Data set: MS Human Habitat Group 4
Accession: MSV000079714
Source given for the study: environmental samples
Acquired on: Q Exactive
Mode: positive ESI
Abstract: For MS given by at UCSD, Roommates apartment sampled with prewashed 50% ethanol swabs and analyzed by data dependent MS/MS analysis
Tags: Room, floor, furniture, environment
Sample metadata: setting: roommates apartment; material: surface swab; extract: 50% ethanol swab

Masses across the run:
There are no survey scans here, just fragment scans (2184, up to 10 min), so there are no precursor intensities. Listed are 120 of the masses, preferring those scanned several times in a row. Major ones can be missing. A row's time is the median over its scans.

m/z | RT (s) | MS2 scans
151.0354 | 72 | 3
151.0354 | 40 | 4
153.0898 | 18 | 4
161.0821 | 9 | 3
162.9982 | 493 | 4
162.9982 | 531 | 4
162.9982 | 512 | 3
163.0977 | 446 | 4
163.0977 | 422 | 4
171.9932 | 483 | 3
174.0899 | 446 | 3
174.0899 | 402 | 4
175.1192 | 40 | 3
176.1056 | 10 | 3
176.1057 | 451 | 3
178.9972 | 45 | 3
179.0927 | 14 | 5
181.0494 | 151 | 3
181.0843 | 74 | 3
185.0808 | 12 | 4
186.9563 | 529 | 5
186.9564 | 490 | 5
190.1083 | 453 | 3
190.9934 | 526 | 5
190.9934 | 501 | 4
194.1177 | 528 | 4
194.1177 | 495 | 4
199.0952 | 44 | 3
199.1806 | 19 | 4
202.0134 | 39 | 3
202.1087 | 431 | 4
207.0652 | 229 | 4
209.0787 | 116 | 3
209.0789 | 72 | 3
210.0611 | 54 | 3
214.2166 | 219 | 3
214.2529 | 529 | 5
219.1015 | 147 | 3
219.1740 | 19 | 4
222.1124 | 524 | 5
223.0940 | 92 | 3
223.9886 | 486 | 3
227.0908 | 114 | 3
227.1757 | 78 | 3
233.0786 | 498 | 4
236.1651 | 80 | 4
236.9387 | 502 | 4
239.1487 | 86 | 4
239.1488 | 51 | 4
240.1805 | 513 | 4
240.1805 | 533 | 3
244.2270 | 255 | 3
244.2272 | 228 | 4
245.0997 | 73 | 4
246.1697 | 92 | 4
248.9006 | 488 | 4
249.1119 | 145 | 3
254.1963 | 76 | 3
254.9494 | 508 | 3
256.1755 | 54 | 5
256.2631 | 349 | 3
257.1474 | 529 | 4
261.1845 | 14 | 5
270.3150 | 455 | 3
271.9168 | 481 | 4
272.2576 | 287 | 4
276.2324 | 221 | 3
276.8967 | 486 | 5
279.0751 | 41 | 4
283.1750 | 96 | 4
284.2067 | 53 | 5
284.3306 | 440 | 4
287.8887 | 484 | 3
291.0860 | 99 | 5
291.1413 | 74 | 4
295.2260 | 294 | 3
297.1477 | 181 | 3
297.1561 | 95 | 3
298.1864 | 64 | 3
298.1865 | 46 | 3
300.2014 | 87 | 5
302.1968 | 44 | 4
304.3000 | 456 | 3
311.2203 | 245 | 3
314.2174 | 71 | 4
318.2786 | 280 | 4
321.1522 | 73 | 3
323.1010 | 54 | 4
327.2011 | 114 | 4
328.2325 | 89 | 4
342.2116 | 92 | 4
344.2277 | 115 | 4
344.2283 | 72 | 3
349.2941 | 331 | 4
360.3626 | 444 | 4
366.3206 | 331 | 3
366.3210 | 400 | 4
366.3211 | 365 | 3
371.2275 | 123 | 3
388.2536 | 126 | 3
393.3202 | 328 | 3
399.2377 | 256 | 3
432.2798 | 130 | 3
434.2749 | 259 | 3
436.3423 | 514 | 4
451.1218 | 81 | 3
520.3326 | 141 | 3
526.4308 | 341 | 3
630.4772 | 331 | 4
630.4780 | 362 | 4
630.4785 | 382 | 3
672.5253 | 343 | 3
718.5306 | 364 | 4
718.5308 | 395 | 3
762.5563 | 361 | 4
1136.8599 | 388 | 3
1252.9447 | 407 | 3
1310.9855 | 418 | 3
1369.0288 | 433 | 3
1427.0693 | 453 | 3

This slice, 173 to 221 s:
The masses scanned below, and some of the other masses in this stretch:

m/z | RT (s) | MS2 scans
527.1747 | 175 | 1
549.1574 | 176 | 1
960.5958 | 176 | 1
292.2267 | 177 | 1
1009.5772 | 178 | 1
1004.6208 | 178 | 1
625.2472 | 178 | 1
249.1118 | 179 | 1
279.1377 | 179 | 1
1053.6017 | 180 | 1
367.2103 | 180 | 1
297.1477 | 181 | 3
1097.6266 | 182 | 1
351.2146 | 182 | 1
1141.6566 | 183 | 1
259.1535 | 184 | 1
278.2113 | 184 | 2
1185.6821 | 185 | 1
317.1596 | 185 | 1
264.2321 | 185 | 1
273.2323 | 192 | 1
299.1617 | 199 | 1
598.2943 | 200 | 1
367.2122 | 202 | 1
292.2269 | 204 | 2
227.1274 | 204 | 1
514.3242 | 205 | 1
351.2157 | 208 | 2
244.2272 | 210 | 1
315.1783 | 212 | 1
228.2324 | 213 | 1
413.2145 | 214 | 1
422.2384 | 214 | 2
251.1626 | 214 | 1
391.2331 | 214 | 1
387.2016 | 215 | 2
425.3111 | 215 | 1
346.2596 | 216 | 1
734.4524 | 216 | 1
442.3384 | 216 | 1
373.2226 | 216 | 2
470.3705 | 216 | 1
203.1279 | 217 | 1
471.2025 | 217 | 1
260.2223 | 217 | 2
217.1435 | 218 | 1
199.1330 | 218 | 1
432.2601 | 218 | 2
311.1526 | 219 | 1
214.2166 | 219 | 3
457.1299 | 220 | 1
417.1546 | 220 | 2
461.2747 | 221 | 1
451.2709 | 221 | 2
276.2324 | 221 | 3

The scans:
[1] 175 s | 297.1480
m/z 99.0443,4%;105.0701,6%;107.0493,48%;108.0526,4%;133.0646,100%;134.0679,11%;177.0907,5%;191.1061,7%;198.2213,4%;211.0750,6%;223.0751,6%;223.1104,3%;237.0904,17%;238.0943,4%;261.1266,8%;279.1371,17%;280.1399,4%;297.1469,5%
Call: Composition C19H21O3+; not identified further. Estimated probability 1.00.
Peak assignments:
297.1469 = precursor
279.1371 = C19H19O2+ (H2O lost)
261.1266 = C19H17O+ (2 H2O lost)
237.0904 = C16H13O2+ (C3H8O lost)
223.0751 = C15H11O2+ (C4H10O lost)
211.0750 = C14H11O2+ (C5H10O lost)
191.1061 = C12H15O2+
177.0907 = C11H13O2+
133.0646 = C9H9O+
107.0493 = C7H7O+
105.0701 = C8H9+

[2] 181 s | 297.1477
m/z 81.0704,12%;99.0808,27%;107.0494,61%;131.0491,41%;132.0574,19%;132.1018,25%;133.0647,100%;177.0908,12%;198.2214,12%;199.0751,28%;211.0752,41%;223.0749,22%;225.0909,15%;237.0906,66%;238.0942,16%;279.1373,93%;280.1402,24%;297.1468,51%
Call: Likely formula C19H20O3 ([M+H]+, ion C19H21O3+). Estimated probability 0.95.
Peak assignments:
297.1468 = precursor
279.1373 = C19H19O2+ (H2O lost)
237.0906 = C16H13O2+ (C3H8O lost)
225.0909 = C15H13O2+ (C4H8O lost)
223.0749 = C15H11O2+ (C4H10O lost)
211.0752 = C14H11O2+ (C5H10O lost)
199.0751 = C13H11O2+ (C6H10O lost)
177.0908 = C11H13O2+
133.0647 = C9H9O+
132.0574 = C9H8O+•
131.0491 = C9H7O+
107.0494 = C7H7O+
99.0808 = C6H11O+
81.0704 = C6H9+

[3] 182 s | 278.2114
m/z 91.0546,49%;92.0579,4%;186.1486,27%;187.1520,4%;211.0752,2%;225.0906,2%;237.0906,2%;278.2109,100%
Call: Likely formula C17H28NO2 ([M]+, ion C17H28NO2+). Estimated probability 0.88. Likely class: Benzene and substituted derivatives.
Possible structures for C17H28NO2 [M]+ (probability):
C[N+](C)(CCCCCCCC(=O)O)Cc1ccccc1 (in silico) 0.24
not listed 0.76
Peak assignments:
278.2109 = precursor
186.1486 = C10H20NO2+ (C7H8 lost)
91.0546 = C7H7+

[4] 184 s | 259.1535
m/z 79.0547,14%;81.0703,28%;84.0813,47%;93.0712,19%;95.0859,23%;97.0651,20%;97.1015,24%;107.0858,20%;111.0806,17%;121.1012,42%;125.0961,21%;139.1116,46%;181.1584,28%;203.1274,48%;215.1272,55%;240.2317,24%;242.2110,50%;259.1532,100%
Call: Neutral losses: C6H10O5 to 97.1015. Low-mass fragments fit 125.0961 C8H13O+, 121.1012 C9H13+, 111.0806 C7H11O+, 107.0858 C8H11+, 97.1015 C7H13+, 97.0651 C6H9O+, 95.0859 C7H11+, 84.0813 C5H10N+, 81.0703 C6H9+, 79.0547 C6H7+. Often a marker: 84.0813 (lysine or pipecolate immonium); isomers are possible.

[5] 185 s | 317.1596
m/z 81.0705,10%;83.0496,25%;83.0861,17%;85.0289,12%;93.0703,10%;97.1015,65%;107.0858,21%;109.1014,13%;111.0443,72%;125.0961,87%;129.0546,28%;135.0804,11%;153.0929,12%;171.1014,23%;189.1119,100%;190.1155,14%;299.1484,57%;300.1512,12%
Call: Likely formula C15H24O7 ([M+H]+, ion C15H25O7+). Estimated probability 0.75.
Peak assignments:
299.1484 = C15H23O6+ (H2O lost)
189.1119 = C9H17O4+
171.1014 = C9H15O3+
135.0804 = C9H11O+
129.0546 = C6H9O3+
125.0961 = C8H13O+
111.0443 = C6H7O2+
109.1014 = C8H13+
107.0858 = C8H11+
97.1015 = C7H13+
93.0703 = C7H9+
85.0289 = C4H5O2+
83.0861 = C6H11+
83.0496 = C5H7O+
81.0705 = C6H9+

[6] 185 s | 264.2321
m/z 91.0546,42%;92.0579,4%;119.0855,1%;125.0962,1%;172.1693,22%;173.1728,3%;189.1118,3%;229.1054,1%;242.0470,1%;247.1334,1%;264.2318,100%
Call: Likely formula C17H30NO ([M]+, ion C17H30NO+). Estimated probability 0.80. Likely class: Benzene and substituted derivatives.
Possible structures for C17H30NO [M]+ (probability):
C[N+](C)(CCCCCCCCO)Cc1ccccc1 (in silico) 0.14
not listed 0.86
Peak assignments:
264.2318 = precursor
172.1693 = C10H22NO+ (C7H8 lost)
91.0546 = C7H7+

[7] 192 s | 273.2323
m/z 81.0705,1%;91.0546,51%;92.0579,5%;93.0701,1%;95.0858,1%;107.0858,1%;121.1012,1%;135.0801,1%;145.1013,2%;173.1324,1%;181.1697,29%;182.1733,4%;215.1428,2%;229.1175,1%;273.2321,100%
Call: Composition C18H29N2+; not identified further. Estimated probability 0.97.
Peak assignments:
273.2321 = precursor
181.1697 = C11H21N2+ (C7H8 lost)
91.0546 = C7H7+

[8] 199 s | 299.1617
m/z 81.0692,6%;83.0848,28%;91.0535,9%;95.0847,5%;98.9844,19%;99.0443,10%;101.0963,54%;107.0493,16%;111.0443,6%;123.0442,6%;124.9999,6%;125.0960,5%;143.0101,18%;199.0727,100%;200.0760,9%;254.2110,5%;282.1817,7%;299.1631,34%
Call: Tentatively Bis(2-butoxyethyl) hydrogen phosphate, CCCCOCCOP(=O)(O)OCCOCCCC (C12H27O6P, [M+H]+). Estimated probability 0.58.
Possible structures for C12H27O6P [M+H]+ (probability):
Bis(2-butoxyethyl) hydrogen phosphate, CCCCOCCOP(=O)(O)OCCOCCCC 0.58
not listed 0.42
Peak assignments:
299.1631 = precursor
199.0727 = C6H16O5P+
143.0101 = C2H8O5P+
125.0960 = C8H13O+
124.9999 = C2H6O4P+
123.0442 = C7H7O2+
111.0443 = C6H7O2+
107.0493 = C7H7O+
101.0963 = C6H13O+
99.0443 = C5H7O2+
98.9844 = H4O4P+
95.0847 = C7H11+
91.0535 = C7H7+
83.0848 = C6H11+
81.0692 = C6H9+

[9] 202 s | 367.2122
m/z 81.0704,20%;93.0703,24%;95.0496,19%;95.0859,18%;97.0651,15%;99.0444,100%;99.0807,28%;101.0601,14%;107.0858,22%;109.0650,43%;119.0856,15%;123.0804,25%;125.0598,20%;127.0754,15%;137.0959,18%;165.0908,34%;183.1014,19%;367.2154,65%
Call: Ranked ion formulas (unconfirmed): C20H31O6+, score 0.57. Assuming C20H31O6+: peaks explained: 183.1014 C10H15O3+, 165.0908 C10H13O2+, 137.0959 C9H13O+, 127.0754 C7H11O2+, 125.0598 C7H9O2+, 123.0804 C8H11O+, 119.0856 C9H11+, 109.0650 C7H9O+, 107.0858 C8H11+, 101.0601 C5H9O2+, 99.0807 C6H11O+, 99.0444 C5H7O2+, 97.0651 C6H9O+, 95.0859 C7H11+, 95.0496 C6H7O+, 93.0703 C7H9+, 81.0704 C6H9+. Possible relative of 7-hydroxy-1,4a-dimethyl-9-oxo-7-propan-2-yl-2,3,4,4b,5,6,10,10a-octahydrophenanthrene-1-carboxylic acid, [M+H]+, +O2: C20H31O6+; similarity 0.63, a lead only.

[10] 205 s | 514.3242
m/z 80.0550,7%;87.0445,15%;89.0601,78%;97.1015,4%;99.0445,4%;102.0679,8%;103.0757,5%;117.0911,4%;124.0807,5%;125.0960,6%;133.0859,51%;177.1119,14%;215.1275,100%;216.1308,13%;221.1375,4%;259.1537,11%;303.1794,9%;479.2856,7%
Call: Likely formula C23H44O11 ([M+NH4]+, ion C23H48NO11+). Estimated probability 0.78.
Peak assignments:
479.2856 = C23H43O10+ (H2O + NH3 lost)
259.1537 = C13H23O5+
215.1275 = C11H19O4+
177.1119 = C8H17O4+
125.0960 = C8H13O+
103.0757 = C5H11O2+
97.1015 = C7H13+
89.0601 = C4H9O2+
87.0445 = C4H7O2+

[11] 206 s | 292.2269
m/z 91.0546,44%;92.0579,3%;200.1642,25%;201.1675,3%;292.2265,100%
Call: Likely formula C18H30NO2 ([M]+, ion C18H30NO2+). Estimated probability 0.95. Likely class: Benzene and substituted derivatives.
Possible structures for C18H30NO2 [M]+ (probability):
C[N+](C)(CCCCCCCCC(=O)O)Cc1ccccc1 (in silico) 0.21
not listed 0.79
Peak assignments:
292.2265 = precursor
200.1642 = C11H22NO2+ (C7H8 lost)
91.0546 = C7H7+

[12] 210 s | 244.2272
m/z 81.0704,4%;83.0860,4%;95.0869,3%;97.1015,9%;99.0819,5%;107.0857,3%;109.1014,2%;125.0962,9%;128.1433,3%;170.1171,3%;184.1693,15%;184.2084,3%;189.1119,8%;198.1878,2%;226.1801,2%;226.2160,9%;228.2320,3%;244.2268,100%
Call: Likely formula C14H29NO2 ([M+H]+, ion C14H30NO2+). Estimated probability 0.86.
Peak assignments:
244.2268 = precursor
226.2160 = C14H28NO+ (H2O lost)
184.1693 = C11H22NO+ (C3H8O lost)
128.1433 = C8H18N+
125.0962 = C8H13O+
109.1014 = C8H13+
107.0857 = C8H11+
97.1015 = C7H13+
83.0860 = C6H11+
81.0704 = C6H9+

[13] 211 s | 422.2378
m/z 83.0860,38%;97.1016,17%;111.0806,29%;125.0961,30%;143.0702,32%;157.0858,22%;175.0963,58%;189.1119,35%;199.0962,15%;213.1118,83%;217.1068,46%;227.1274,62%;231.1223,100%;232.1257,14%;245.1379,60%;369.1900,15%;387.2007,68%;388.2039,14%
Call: Ion formula probably C19H36NO9+.
Peak assignments:
387.2007 = C19H31O8+ (H2O + NH3 lost)
369.1900 = C19H29O7+ (2 H2O + NH3 lost)
245.1379 = C12H21O5+
231.1223 = C11H19O5+
227.1274 = C12H19O4+
217.1068 = C10H17O5+
213.1118 = C11H17O4+
199.0962 = C10H15O4+
189.1119 = C9H17O4+
175.0963 = C8H15O4+
157.0858 = C8H13O3+
143.0702 = C7H11O3+
125.0961 = C8H13O+
111.0806 = C7H11O+
97.1016 = C7H13+
83.0860 = C6H11+

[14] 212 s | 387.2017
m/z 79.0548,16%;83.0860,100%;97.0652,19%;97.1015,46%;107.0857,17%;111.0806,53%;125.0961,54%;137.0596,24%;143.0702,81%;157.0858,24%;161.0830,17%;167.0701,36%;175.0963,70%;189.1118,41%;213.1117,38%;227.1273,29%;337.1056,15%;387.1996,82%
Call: Ion formula probably C19H31O8+. Estimated probability 0.88.
Peak assignments:
387.1996 = precursor
227.1273 = C12H19O4+
213.1117 = C11H17O4+
189.1118 = C9H17O4+
175.0963 = C8H15O4+
167.0701 = C9H11O3+
157.0858 = C8H13O3+
143.0702 = C7H11O3+
137.0596 = C8H9O2+
125.0961 = C8H13O+
111.0806 = C7H11O+
107.0857 = C8H11+
97.1015 = C7H13+
97.0652 = C6H9O+
83.0860 = C6H11+
79.0548 = C6H7+

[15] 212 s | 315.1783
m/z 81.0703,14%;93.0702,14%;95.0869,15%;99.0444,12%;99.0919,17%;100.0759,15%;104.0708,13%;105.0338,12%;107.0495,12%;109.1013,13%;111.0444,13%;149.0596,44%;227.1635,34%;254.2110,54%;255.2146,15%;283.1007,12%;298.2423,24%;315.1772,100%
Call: Low-mass fragments fit 111.0444 C6H7O2+, 109.1013 C8H13+, 107.0495 C7H7O+, 104.0708 C4H10NO2+, 100.0759 C5H10NO+, 99.0919 C5H11N2+, 99.0444 C5H7O2+, 93.0702 C7H9+, 81.0703 C6H9+.

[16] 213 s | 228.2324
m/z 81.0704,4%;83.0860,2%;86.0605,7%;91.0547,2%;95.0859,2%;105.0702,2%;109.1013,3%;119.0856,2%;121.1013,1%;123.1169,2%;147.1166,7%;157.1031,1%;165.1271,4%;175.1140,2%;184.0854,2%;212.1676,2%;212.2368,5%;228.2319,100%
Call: Ion formula probably C14H30NO+. A better scan would help confirm this.

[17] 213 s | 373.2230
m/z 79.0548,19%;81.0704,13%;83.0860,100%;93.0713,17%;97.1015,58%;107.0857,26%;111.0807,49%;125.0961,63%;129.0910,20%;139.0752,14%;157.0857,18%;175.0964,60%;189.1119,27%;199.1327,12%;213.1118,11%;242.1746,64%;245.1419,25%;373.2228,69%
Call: Ion formula probably C19H33O7+. A better scan would help confirm this. Estimated probability 0.82.
Peak assignments:
373.2228 = precursor
213.1118 = C11H17O4+
199.1327 = C11H19O3+
189.1119 = C9H17O4+
175.0964 = C8H15O4+
157.0857 = C8H13O3+
139.0752 = C8H11O2+
129.0910 = C7H13O2+
125.0961 = C8H13O+
111.0807 = C7H11O+
107.0857 = C8H11+
97.1015 = C7H13+
83.0860 = C6H11+
81.0704 = C6H9+
79.0548 = C6H7+

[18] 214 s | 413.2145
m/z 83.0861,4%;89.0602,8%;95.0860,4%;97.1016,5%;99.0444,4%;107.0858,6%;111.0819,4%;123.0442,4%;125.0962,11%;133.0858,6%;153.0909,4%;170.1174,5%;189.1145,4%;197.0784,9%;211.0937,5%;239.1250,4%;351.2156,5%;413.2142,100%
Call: Low-mass fragments fit 125.0962 C8H13O+, 123.0442 C7H7O2+, 107.0858 C8H11+, 99.0444 C5H7O2+, 97.1016 C7H13+, 95.0860 C7H11+, 89.0602 C4H9O2+, 83.0861 C6H11+. Often a marker: 89.0602 (polyethylene glycol unit); isomers are possible.

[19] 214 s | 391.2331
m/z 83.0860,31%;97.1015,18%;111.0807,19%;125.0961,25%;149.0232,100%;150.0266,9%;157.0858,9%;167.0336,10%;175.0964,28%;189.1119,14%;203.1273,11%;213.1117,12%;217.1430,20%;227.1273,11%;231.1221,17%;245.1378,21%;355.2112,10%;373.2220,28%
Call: Ion formula probably C19H35O8+.
Peak assignments:
373.2220 = C19H33O7+ (H2O lost)
355.2112 = C19H31O6+ (2 H2O lost)
245.1378 = C12H21O5+
231.1221 = C11H19O5+
227.1273 = C12H19O4+
217.1430 = C11H21O4+
213.1117 = C11H17O4+
203.1273 = C10H19O4+
189.1119 = C9H17O4+
175.0964 = C8H15O4+
167.0336 = C8H7O4+
157.0858 = C8H13O3+
149.0232 = C8H5O3+
125.0961 = C8H13O+
111.0807 = C7H11O+
97.1015 = C7H13+
83.0860 = C6H11+

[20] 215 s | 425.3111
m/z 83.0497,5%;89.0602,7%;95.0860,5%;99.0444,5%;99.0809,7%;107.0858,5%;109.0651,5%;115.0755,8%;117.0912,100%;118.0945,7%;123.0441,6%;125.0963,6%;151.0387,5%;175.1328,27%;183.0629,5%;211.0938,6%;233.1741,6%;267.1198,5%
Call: [M+H]+ of C21H44O8; probably PPG (7), CC(O)COC(C)COC(C)COC(C)COC(C)COC(C)COC(C)CO or a near isomer. Estimated probability 0.77.
Possible structures for C21H44O8 [M+H]+ (probability):
PPG (7), CC(O)COC(C)COC(C)COC(C)COC(C)COC(C)COC(C)CO 0.34
OCCCOCCCOCCCOCCCOCCCOCCCOCCCO 0.05
CC(O)COCC(C)OCC(C)OCC(C)OCC(C)OCC(C)OCC(C)O 0.04
not listed 0.57
Peak assignments:
233.1741 = C12H25O4+
175.1328 = C9H19O3+
151.0387 = C8H7O3+
125.0963 = C8H13O+
123.0441 = C7H7O2+
117.0912 = C6H13O2+
115.0755 = C6H11O2+
109.0651 = C7H9O+
107.0858 = C8H11+
99.0809 = C6H11O+
99.0444 = C5H7O2+
95.0860 = C7H11+
89.0602 = C4H9O2+
83.0497 = C5H7O+

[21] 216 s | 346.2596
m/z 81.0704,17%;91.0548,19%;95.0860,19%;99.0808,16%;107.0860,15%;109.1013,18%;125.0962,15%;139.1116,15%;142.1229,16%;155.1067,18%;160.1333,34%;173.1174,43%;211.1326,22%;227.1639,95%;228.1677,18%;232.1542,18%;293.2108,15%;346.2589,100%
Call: Ion formula probably C18H36NO5+. Estimated probability 0.58.
Peak assignments:
346.2589 = precursor
293.2108 = C18H29O3+ (2 H2O + NH3 lost)
232.1542 = C11H22NO4+
227.1639 = C13H23O3+
173.1174 = C9H17O3+
160.1333 = C8H18NO2+
155.1067 = C9H15O2+
142.1229 = C8H16NO+
139.1116 = C9H15O+
125.0962 = C8H13O+
109.1013 = C8H13+
107.0860 = C8H11+
99.0808 = C6H11O+
95.0860 = C7H11+
91.0548 = C7H7+
81.0704 = C6H9+

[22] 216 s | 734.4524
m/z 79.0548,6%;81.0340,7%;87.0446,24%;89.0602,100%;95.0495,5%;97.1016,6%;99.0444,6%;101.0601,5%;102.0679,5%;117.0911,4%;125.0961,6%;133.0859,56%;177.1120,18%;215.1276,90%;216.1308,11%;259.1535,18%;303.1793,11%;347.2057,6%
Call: Likely formula C33H64O16 ([M+NH4]+, ion C33H68NO16+). A better scan would help confirm this. Estimated probability 0.81.
Peak assignments:
347.2057 = C17H31O7+
303.1793 = C15H27O6+
259.1535 = C13H23O5+
215.1276 = C11H19O4+
177.1120 = C8H17O4+
125.0961 = C8H13O+
117.0911 = C6H13O2+
101.0601 = C5H9O2+
99.0444 = C5H7O2+
97.1016 = C7H13+
95.0495 = C6H7O+
89.0602 = C4H9O2+
87.0446 = C4H7O2+
81.0340 = C5H5O+
79.0548 = C6H7+

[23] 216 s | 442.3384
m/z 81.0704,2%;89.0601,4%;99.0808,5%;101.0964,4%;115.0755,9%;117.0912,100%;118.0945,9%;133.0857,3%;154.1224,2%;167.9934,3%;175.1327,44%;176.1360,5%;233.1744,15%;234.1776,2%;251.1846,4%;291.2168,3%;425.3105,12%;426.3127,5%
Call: Elutes with scan 20, and together they fit one molecule, C21H44O8, as [M+H]+ there and [M+NH4]+ here. [M+NH4]+ of C21H44O8; probably PPG (7), CC(O)COC(C)COC(C)COC(C)COC(C)COC(C)COC(C)CO or a near isomer. Estimated probability 0.79. Likely class: Organooxygen compounds.
Possible structures for C21H44O8 [M+NH4]+ (probability):
PPG (7), CC(O)COC(C)COC(C)COC(C)COC(C)COC(C)COC(C)CO 0.44
OCCCOCCCOCCCOCCCOCCCOCCCOCCCO 0.10
CC(O)COCC(C)OCC(C)OCC(C)OCC(C)OCC(C)OCC(C)O 0.07
not listed 0.39
Peak assignments:
425.3105 = C21H45O8+ (NH3 lost)
233.1744 = C12H25O4+
175.1327 = C9H19O3+
117.0912 = C6H13O2+
115.0755 = C6H11O2+
99.0808 = C6H11O+

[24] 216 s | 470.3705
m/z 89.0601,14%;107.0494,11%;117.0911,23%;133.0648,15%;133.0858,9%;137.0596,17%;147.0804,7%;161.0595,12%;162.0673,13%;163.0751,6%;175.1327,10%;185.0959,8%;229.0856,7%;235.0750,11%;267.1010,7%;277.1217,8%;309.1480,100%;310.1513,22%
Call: Ion formula probably C23H52NO8+. A better scan would help confirm this. Some main peaks are unassigned, so the spectrum may be mixed.

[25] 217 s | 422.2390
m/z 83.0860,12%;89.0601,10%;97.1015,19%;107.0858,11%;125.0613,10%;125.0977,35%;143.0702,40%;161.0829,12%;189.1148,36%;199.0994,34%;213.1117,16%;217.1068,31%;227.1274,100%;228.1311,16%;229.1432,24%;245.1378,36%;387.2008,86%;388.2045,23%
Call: Ion formula probably C19H36NO9+. A better scan would help confirm this. Estimated probability 0.74.
Peak assignments:
387.2008 = C19H31O8+ (H2O + NH3 lost)
245.1378 = C12H21O5+
229.1432 = C12H21O4+
227.1274 = C12H19O4+
217.1068 = C10H17O5+
213.1117 = C11H17O4+
199.0994 = C13H13NO+•
189.1148 = C12H15NO+•
161.0829 = C10H11NO+•
143.0702 = C7H11O3+
107.0858 = C8H11+
97.1015 = C7H13+
89.0601 = C4H9O2+
83.0860 = C6H11+

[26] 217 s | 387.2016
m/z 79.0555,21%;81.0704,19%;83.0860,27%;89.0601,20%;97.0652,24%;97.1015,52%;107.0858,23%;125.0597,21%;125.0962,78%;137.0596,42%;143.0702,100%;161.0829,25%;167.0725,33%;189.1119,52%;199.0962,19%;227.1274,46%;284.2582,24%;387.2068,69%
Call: Low-mass fragments fit 125.0962 C8H13O+, 125.0597 C7H9O2+, 107.0858 C8H11+, 97.1015 C7H13+, 97.0652 C6H9O+, 89.0601 C4H9O2+, 83.0860 C6H11+, 81.0704 C6H9+. Often a marker: 89.0601 (polyethylene glycol unit); isomers are possible. Ranked ion formulas (unconfirmed): C20H27N4O4+, score 0.21.

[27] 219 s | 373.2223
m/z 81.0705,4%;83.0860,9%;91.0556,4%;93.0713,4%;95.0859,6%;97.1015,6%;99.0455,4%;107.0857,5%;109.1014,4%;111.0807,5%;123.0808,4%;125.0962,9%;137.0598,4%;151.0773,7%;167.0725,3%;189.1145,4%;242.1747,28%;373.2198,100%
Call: Ion formula probably C19H33O7+. A better scan would help confirm this.

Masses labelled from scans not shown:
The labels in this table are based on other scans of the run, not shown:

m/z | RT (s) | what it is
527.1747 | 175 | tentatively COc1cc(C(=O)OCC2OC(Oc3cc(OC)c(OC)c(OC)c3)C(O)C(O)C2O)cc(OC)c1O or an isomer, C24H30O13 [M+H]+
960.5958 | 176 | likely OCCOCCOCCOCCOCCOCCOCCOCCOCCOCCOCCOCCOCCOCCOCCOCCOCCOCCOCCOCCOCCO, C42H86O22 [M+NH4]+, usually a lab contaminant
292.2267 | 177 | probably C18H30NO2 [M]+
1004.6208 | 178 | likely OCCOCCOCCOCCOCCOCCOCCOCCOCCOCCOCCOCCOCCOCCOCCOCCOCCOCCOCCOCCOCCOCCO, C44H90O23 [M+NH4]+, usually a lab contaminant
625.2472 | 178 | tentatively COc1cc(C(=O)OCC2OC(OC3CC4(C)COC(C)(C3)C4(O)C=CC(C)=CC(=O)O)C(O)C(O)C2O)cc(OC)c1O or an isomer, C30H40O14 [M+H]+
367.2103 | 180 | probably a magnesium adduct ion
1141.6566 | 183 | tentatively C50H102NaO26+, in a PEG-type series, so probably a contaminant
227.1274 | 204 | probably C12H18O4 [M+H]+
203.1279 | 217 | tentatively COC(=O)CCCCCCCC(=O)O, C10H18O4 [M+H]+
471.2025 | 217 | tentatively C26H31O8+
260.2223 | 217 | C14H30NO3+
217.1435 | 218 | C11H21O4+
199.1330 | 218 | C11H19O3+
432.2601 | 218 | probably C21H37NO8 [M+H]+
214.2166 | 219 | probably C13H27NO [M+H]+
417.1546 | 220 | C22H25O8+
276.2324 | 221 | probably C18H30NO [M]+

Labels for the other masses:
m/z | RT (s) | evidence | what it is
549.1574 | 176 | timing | probably [M+Na]+ of the molecule that gives 527.1747 (C24H30O13)
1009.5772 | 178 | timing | probably [M+Na]+ of the molecule that gives 1004.6208 (C44H90O23), usually a lab contaminant
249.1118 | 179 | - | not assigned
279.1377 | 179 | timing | probably [M+H-H2O]+ of the molecule that gives 297.1477 (C19H20O3)
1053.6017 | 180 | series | probably a PEG-type polymer or detergent, in a series with steps of C2H4O
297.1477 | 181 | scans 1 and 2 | probably C19H20O3 [M+H]+
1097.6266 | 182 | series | probably a PEG-type polymer or detergent, in a series with steps of C2H4O
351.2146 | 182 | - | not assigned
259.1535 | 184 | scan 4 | not assigned
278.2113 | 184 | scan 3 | probably C17H28NO2 [M]+
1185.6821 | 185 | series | probably a PEG-type polymer or detergent, in a series with steps of C2H4O
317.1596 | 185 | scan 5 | probably C15H24O7 [M+H]+
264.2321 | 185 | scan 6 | probably C17H30NO [M]+
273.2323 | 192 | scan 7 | C18H29N2+
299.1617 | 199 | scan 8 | tentatively Bis(2-butoxyethyl) hydrogen phosphate, C12H27O6P [M+H]+, usually a lab contaminant
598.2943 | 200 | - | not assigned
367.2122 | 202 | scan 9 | not assigned
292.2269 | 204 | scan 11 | probably C18H30NO2 [M]+
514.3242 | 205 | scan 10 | probably C23H44O11 [M+NH4]+
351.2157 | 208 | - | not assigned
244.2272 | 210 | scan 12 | probably C14H29NO2 [M+H]+
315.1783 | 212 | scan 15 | not assigned
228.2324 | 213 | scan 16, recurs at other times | tentatively C14H30NO+ (perhaps background, or a peak's tail)
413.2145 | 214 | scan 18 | not assigned
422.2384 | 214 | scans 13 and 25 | tentatively C19H36NO9+
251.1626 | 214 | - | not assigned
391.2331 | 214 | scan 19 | tentatively C19H35O8+
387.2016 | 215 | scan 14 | tentatively C19H31O8+
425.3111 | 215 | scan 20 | likely PPG (7) or an isomer, C21H44O8 [M+H]+, usually a lab contaminant
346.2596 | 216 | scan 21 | tentatively C18H36NO5+
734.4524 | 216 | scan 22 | probably C33H64O16 [M+NH4]+
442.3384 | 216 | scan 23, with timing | probably [M+NH4]+ of the molecule that gives 425.3111 (likely PPG (7) or an isomer), usually a lab contaminant
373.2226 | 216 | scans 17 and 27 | tentatively C19H33O7+
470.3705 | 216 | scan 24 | tentatively C23H52NO8+ (the spectrum may be mixed)
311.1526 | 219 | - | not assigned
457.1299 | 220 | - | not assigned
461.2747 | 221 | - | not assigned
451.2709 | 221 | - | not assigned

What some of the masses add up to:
- At 175 s, 2 masses probably come from one molecule, tentatively COc1cc(C(=O)OCC2OC(Oc3cc(OC)c(OC)c(OC)c3)C(O)C(O)C2O)cc(OC)c1O or an isomer (C24H30O13): 527.1747 [M+H]+ and 549.1574 [M+Na]+.
- At 178 s, 2 masses probably come from one molecule, likely OCCOCCOCCOCCOCCOCCOCCOCCOCCOCCOCCOCCOCCOCCOCCOCCOCCOCCOCCOCCOCCOCCO (C44H90O23), usually a lab contaminant: 1004.6208 [M+NH4]+ and 1009.5772 [M+Na]+.
- At 181 s, 2 masses probably come from one molecule, C19H20O3: 297.1477 [M+H]+ and 279.1377 [M+H-H2O]+.
- At 215 s, 2 masses probably come from one molecule, likely PPG (7) or an isomer (C21H44O8), usually a lab contaminant: 425.3111 [M+H]+ and 442.3384 [M+NH4]+.